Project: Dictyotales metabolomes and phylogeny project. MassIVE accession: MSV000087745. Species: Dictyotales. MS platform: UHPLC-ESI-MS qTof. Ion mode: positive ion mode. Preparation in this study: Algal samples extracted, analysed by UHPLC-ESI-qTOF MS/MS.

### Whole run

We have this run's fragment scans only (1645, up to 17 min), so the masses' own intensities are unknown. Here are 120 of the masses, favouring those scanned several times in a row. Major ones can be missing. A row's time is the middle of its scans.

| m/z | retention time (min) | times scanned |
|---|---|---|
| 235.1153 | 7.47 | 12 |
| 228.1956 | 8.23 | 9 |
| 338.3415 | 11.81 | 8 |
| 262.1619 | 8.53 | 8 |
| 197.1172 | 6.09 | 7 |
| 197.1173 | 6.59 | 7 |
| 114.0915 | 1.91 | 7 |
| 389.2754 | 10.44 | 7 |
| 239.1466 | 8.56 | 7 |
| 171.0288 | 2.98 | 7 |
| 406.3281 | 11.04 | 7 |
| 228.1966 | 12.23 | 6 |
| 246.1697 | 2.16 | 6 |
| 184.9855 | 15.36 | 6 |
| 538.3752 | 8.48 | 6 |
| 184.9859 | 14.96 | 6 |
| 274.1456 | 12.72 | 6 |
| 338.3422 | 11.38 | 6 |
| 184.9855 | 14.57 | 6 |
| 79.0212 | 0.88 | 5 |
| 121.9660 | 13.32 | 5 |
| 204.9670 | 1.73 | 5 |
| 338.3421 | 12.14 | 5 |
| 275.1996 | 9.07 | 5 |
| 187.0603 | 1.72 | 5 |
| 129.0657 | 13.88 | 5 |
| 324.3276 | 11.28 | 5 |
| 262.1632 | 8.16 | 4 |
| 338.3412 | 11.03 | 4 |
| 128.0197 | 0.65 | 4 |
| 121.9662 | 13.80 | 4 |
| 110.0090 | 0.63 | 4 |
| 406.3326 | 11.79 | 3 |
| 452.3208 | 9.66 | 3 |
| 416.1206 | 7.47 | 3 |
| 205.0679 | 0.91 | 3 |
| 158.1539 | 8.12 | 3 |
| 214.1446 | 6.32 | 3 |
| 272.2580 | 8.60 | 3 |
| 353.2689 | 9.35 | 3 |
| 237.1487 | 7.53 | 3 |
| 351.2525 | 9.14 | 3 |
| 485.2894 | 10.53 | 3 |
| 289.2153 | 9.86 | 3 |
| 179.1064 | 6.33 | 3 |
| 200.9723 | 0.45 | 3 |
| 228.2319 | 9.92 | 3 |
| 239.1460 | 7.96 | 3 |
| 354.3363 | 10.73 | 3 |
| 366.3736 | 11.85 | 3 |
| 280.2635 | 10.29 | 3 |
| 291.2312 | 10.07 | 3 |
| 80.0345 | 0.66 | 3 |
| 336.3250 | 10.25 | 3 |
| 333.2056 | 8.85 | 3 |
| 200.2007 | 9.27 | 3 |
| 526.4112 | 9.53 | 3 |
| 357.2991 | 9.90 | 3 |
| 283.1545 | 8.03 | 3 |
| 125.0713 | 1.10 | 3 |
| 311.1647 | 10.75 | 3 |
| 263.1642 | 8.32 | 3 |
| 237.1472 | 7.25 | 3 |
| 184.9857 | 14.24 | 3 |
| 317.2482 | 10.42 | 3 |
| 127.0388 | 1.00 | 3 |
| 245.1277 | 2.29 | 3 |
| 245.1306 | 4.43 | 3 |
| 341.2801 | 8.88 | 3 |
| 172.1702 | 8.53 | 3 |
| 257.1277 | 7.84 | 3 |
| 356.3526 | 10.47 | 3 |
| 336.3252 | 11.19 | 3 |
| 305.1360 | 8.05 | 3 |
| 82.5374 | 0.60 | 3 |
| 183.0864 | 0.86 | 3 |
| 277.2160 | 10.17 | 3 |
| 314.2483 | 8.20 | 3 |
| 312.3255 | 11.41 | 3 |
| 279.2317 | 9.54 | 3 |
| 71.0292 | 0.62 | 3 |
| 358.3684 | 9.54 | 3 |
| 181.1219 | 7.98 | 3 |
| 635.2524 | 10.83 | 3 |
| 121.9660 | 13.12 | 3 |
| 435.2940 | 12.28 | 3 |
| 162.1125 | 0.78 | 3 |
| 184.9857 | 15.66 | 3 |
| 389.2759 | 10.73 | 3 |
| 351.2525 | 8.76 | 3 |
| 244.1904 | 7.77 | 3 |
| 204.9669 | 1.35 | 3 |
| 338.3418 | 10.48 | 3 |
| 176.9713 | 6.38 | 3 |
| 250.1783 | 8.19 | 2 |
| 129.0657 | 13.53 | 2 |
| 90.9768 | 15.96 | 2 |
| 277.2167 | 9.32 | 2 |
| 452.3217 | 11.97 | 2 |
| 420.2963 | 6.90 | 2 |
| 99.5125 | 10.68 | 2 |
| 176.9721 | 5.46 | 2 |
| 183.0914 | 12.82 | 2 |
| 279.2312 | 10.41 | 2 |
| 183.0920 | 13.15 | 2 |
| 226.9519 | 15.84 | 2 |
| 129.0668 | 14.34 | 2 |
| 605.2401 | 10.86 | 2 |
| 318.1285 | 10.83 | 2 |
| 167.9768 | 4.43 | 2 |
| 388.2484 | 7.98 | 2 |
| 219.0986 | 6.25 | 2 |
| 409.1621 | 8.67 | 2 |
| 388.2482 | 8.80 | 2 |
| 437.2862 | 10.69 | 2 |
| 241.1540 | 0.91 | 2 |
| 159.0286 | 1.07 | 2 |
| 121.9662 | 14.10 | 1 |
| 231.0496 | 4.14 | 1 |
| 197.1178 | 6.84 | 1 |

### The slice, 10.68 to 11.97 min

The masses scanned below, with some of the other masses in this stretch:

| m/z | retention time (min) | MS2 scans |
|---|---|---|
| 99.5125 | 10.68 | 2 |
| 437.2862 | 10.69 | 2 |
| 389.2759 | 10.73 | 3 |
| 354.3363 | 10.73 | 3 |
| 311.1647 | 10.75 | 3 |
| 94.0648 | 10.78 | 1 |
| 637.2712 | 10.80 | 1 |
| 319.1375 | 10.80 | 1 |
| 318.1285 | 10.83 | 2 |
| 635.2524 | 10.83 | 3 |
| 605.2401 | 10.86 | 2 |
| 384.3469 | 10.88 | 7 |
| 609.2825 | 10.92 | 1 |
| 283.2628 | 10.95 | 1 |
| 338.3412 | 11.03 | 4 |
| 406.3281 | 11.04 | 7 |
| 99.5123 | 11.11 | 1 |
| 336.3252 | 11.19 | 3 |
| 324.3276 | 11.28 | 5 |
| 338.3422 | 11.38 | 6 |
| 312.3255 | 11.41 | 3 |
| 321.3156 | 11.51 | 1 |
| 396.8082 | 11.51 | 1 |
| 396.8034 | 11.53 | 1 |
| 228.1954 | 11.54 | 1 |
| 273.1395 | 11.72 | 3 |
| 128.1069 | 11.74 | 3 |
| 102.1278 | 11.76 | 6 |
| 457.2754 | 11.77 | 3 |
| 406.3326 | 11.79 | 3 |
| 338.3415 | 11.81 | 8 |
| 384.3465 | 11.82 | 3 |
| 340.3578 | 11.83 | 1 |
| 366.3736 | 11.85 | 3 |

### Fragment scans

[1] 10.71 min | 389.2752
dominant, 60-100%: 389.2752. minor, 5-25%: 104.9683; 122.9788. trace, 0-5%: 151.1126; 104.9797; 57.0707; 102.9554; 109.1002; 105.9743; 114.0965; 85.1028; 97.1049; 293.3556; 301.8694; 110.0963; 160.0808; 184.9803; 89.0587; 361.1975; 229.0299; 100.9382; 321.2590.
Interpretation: Fragments with one fitting formula: 151.1126 C10H15O+, 110.0963 C7H12N+, 57.0707 C4H9+.

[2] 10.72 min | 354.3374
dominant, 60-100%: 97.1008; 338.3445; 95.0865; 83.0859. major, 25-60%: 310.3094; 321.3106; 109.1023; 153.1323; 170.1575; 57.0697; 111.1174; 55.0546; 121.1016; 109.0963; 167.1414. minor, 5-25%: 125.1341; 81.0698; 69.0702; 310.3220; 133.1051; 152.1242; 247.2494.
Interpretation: Ion formula probably C22H44NO2+.
Peak assignments:
- 310.3094 = C20H40NO+ (loss of C2H4O)
- 121.1016 = C9H13+
- 111.1174 = C8H15+
- 97.1008 = C7H13+
- 95.0865 = C7H11+
- 83.0859 = C6H11+
- 81.0698 = C6H9+
- 69.0702 = C5H9+
- 57.0697 = C4H9+
- 55.0546 = C4H7+

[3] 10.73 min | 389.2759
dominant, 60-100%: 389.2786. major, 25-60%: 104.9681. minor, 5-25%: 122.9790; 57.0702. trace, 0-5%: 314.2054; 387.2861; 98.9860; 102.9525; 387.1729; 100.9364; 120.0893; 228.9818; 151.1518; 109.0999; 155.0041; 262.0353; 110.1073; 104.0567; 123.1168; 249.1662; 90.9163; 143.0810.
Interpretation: Fragments with one fitting formula: 143.0810 C6H11N2O2+, 123.1168 C9H15+, 57.0702 C4H9+.

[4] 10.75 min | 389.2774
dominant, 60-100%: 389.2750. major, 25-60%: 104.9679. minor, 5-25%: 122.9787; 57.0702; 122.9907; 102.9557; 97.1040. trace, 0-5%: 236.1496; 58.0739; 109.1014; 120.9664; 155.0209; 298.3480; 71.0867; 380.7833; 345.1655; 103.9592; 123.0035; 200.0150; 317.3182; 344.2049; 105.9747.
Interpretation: Fragments with one fitting formula: 109.1014 C8H13+, 57.0702 C4H9+.

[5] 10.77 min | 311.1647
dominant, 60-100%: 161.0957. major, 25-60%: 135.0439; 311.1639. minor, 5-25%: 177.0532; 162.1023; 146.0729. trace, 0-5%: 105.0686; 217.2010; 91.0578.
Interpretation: [M+H]+ of C20H22O3; best candidate, uncertain: Avobenzone, COc1ccc(C(=O)CC(=O)c2ccc(C(C)(C)C)cc2)cc1. Class: Linear 1,3-diarylpropanoids. A better scan would help confirm this.
Peak assignments:
- 311.1639 = C20H23O3+ precursor
- 161.0957 = C11H13O+
- 135.0439 = C8H7O2+
Possible structures for C20H22O3 [M+H]+ (probability):
- Avobenzone, COc1ccc(C(=O)CC(=O)c2ccc(C(C)(C)C)cc2)cc1, p=0.54
- 1-(4-tert-butylphenyl)-3-(3-methoxyphenyl)propane-1,3-dione, COc1cccc(C(=O)CC(=O)c2ccc(C(C)(C)C)cc2)c1, p=0.12
- 1-(3-tert-butylphenyl)-3-(4-methoxyphenyl)propane-1,3-dione, COc1ccc(C(=O)CC(=O)c2cccc(C(C)(C)C)c2)cc1, p=0.04
- something else, p=0.30

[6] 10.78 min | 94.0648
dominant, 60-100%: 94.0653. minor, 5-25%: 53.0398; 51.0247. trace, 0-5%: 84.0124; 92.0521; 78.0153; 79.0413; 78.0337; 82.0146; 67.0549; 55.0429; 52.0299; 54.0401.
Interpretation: The ion is C6H8N+. A better scan would help confirm this.

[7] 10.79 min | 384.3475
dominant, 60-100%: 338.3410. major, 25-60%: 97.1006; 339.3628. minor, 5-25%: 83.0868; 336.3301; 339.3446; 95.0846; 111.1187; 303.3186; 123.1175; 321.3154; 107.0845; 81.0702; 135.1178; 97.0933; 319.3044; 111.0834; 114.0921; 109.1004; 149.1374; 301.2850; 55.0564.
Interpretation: The ion is C23H46NO3+.

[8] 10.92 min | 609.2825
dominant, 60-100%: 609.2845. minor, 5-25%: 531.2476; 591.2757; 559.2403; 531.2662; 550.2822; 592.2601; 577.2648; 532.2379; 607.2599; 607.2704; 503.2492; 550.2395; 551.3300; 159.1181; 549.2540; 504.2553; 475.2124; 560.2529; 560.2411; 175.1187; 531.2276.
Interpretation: Formula C29H34F2N10O3 ([M+H]+), rings plus double bonds: 17. No structure assigned.
Peak assignments:
- 609.2845 = C29H35F2N10O3+ precursor
- 592.2601 = C29H32F2N9O3+ (loss of NH3)
- 591.2757 = C29H33F2N10O2+ (loss of H2O)
- 560.2529 = C28H31FN9O3+ (loss of CH4FN)
- 550.2822 = C28H34F2N9O+ (loss of CHNO2)
- 550.2395 = C28H30F2N7O3+ (loss of CH5N3)
- 549.2540 = C28H31F2N8O2+ (loss of CH4N2O)
- 532.2379 = C27H28F2N9O+ (loss of C2H7NO2)
- 531.2476 = C27H30FN9O2+•
- 531.2276 = C27H28FN8O3+ (loss of C2H7FN2)
- 175.1187 = C6H15N4O2+
- 159.1181 = C9H16FO+

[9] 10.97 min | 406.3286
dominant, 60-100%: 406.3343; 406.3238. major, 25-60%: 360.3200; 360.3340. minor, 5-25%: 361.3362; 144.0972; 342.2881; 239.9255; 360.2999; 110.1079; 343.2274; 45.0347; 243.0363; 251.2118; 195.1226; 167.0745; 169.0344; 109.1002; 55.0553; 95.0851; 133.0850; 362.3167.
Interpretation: Ion formula probably C25H44NO3+. A better scan would help confirm this.

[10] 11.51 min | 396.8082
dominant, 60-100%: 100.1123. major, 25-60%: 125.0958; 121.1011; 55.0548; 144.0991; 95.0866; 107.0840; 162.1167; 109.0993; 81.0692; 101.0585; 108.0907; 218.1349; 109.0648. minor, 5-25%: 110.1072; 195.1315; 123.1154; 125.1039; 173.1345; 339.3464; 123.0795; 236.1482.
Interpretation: Fragments with one fitting formula: 121.1011 C9H13+, 100.1123 C6H14N+, 81.0692 C6H9+, 55.0548 C4H7+.

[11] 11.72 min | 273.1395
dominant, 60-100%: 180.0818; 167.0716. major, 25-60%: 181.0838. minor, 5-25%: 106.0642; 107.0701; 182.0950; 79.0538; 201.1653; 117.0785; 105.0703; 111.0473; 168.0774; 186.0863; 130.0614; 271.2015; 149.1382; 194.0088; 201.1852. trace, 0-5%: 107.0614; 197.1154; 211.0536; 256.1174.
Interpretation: Likely formula C19H16N2 ([M+H]+, ion C19H17N2+). A better scan would help confirm this.
Peak assignments:
- 180.0818 = C13H10N+ (loss of C6H7N)
- 106.0642 = C7H8N+
- 105.0703 = C8H9+
- 79.0538 = C6H7+

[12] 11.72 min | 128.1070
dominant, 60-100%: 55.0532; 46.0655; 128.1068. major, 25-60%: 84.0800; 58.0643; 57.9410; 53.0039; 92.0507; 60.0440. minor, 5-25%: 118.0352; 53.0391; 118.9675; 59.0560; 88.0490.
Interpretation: Likely formula C7H13NO ([M+H]+, ion C7H14NO+).

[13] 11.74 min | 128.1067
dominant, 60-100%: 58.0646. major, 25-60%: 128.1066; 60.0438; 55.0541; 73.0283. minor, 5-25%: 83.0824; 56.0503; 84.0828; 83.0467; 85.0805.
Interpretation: Likely formula C7H13NO ([M+H]+, ion C7H14NO+).
Peak assignments:
- 128.1066 = C7H14NO+ precursor
- 60.0438 = C2H6NO+ (loss of C5H8)
- 58.0646 = C3H8N+ (loss of C4H6O)
- 56.0503 = C3H6N+ (loss of C4H8O)
- 55.0541 = C4H7+ (loss of C3H7NO)

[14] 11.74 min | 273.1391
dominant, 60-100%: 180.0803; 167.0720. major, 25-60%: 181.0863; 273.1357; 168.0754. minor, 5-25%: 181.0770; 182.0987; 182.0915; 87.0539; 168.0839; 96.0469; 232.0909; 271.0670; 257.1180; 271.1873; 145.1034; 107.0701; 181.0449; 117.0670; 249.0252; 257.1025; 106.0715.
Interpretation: Ion formula probably C19H17N2+. A better scan would help confirm this.

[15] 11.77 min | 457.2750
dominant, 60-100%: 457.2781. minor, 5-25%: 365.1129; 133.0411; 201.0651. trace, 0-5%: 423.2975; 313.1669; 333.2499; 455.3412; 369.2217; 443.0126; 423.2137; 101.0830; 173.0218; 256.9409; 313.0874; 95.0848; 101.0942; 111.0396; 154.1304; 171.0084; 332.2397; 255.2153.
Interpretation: Ion formula probably C22H42NaO8+. This ion alone may not settle the call.

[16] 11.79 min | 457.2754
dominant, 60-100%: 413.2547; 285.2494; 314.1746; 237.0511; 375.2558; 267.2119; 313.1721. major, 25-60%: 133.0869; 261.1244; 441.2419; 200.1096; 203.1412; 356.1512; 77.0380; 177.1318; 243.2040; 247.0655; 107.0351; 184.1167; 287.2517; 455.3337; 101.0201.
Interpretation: Ion formula probably C22H42NaO8+. This ion alone may not settle the call.

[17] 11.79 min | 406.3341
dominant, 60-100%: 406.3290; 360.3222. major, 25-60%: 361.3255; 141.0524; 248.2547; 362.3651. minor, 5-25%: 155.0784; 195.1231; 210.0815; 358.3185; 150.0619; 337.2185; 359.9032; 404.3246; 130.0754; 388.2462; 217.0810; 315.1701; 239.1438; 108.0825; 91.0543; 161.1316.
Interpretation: Fragments with one fitting formula: 161.1316 C12H17+, 91.0543 C7H7+.

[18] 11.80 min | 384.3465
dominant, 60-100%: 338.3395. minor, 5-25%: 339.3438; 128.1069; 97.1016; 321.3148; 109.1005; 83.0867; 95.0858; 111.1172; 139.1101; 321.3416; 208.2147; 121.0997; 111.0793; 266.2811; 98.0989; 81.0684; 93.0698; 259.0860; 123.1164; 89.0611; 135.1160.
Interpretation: Likely formula C23H45NO3 ([M+H]+, ion C23H46NO3+).

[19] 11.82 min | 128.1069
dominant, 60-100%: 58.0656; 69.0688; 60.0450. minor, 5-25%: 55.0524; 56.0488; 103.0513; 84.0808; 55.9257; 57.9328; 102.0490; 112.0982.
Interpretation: Likely formula C7H13NO ([M+H]+, ion C7H14NO+). A better scan would help confirm this.
Peak assignments:
- 84.0808 = C5H10N+ (loss of C2H4O)
- 60.0450 = C2H6NO+ (loss of C5H8)
- 58.0656 = C3H8N+ (loss of C4H6O)
- 56.0488 = C3H6N+ (loss of C4H8O)

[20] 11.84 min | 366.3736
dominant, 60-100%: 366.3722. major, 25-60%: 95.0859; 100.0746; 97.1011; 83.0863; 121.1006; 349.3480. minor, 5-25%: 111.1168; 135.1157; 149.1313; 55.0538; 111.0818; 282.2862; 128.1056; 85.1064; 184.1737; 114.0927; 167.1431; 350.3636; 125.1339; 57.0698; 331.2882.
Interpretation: Probably FA 24:1 amide, C24H47NO, as [M+H]+.

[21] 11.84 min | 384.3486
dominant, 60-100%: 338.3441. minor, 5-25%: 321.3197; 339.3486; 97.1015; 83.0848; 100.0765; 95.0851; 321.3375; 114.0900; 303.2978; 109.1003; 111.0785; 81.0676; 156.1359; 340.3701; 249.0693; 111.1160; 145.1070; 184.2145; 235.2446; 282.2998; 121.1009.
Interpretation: Ion formula probably C23H46NO3+.

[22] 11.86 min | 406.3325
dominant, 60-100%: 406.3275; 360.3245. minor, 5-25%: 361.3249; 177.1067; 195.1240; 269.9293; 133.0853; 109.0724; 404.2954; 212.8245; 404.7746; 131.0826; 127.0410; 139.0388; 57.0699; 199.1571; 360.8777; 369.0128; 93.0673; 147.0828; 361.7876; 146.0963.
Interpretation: Fragments with one fitting formula: 146.0963 C10H12N+, 57.0699 C4H9+. Candidate ion formulas, none certain: C25H44NO3+ 0.43.

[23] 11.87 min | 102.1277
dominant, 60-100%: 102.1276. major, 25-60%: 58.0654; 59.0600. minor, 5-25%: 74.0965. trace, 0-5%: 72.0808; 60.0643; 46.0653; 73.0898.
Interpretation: Ion formula probably C6H16N+. This spectrum alone may not be enough to confirm it.
Peak assignments:
- 102.1276 = C6H16N+ precursor
- 74.0965 = C4H12N+ (loss of C2H4)
- 72.0808 = C4H10N+ (loss of C2H6)
- 58.0654 = C3H8N+ (loss of C3H8)
- 46.0653 = C2H8N+ (loss of C4H8)
Possible structures for C6H15N [M+H]+ (probability):
- Triethylamine, CCN(CC)CC, p=0.52
- something else, p=0.48

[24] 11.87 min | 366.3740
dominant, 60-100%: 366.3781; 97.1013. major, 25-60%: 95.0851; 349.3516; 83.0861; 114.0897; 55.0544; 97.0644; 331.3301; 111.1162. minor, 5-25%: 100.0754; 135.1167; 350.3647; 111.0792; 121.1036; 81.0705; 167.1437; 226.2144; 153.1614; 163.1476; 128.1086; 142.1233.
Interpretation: Fragments with one fitting formula: 167.1437 C11H19O+, 163.1476 C12H19+, 142.1233 C8H16NO+, 135.1167 C10H15+, 111.1162 C8H15+, 97.1013 C7H13+, 95.0851 C7H11+, 83.0861 C6H11+, 81.0705 C6H9+, 55.0544 C4H7+.

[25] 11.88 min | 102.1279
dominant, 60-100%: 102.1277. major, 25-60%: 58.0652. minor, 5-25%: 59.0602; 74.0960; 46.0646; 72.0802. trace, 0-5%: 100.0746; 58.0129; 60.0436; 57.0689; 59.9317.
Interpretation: Likely Triethylamine, CCN(CC)CC (C6H15N, [M+H]+). Class: Organonitrogen compounds.
Peak assignments:
- 102.1277 = C6H16N+ precursor
- 74.0960 = C4H12N+ (loss of C2H4)
- 72.0802 = C4H10N+ (loss of C2H6)
- 58.0652 = C3H8N+ (loss of C3H8)
- 57.0689 = C4H9+ (loss of C2H7N)
- 46.0646 = C2H8N+ (loss of C4H8)
Possible structures for C6H15N [M+H]+ (probability):
- Triethylamine, CCN(CC)CC, p=0.81
- something else, p=0.19

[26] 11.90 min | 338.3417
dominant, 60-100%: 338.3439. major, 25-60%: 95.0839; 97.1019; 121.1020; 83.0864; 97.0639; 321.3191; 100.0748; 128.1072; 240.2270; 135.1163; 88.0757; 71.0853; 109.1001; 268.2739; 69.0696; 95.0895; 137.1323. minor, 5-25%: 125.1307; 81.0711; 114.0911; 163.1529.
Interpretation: The ion is C22H44NO+.

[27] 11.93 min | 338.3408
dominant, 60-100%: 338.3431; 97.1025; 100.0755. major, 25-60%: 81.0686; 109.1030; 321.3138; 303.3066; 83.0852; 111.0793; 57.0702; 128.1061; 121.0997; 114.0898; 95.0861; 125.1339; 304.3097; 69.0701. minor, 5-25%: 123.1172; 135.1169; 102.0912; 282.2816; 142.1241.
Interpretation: The ion is C22H44NO+.

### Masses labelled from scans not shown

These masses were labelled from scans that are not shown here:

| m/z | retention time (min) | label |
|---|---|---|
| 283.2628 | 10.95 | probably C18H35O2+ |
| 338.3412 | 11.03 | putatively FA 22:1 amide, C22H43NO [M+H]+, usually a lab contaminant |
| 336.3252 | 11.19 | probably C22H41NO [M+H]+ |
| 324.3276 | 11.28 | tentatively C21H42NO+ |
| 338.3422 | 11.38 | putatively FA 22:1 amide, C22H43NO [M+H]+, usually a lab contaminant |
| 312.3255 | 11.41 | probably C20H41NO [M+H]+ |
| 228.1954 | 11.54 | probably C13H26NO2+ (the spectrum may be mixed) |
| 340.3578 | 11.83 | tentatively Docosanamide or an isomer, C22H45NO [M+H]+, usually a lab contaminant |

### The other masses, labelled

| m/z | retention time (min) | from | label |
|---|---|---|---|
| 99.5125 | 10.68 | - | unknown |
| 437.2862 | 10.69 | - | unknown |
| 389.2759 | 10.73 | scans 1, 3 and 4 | unknown |
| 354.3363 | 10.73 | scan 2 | tentatively C22H44NO2+ |
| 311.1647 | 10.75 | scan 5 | tentatively Avobenzone, C20H22O3 [M+H]+ |
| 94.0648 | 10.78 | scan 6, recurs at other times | probably C6H8N+ (perhaps background, or a peak's tail) |
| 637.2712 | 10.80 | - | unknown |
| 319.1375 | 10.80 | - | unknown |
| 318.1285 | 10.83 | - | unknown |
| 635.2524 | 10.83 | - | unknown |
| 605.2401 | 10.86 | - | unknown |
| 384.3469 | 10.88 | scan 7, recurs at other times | probably C23H46NO3+ (perhaps background, or a peak's tail) |
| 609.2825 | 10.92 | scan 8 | probably C29H34F2N10O3 [M+H]+ |
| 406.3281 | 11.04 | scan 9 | tentatively C25H44NO3+ |
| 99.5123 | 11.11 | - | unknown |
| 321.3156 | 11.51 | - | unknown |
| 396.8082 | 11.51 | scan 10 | unknown |
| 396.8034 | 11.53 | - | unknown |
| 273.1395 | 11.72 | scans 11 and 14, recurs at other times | probably C19H16N2 [M+H]+ (perhaps background, or a peak's tail) |
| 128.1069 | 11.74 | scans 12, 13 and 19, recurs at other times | probably C7H13NO [M+H]+ (perhaps background, or a peak's tail) |
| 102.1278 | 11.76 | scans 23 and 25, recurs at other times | likely Triethylamine, C6H15N [M+H]+, usually a lab contaminant (perhaps background, or a peak's tail) |
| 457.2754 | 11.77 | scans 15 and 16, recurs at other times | tentatively C22H42NaO8+ (perhaps background, or a peak's tail) |
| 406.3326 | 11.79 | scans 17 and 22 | unknown |
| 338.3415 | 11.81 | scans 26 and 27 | probably C22H44NO+ |
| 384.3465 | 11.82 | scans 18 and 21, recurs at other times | probably C23H45NO3 [M+H]+ (perhaps background, or a peak's tail) |
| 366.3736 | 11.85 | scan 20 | likely FA 24:1 amide, C24H47NO [M+H]+, usually a lab contaminant |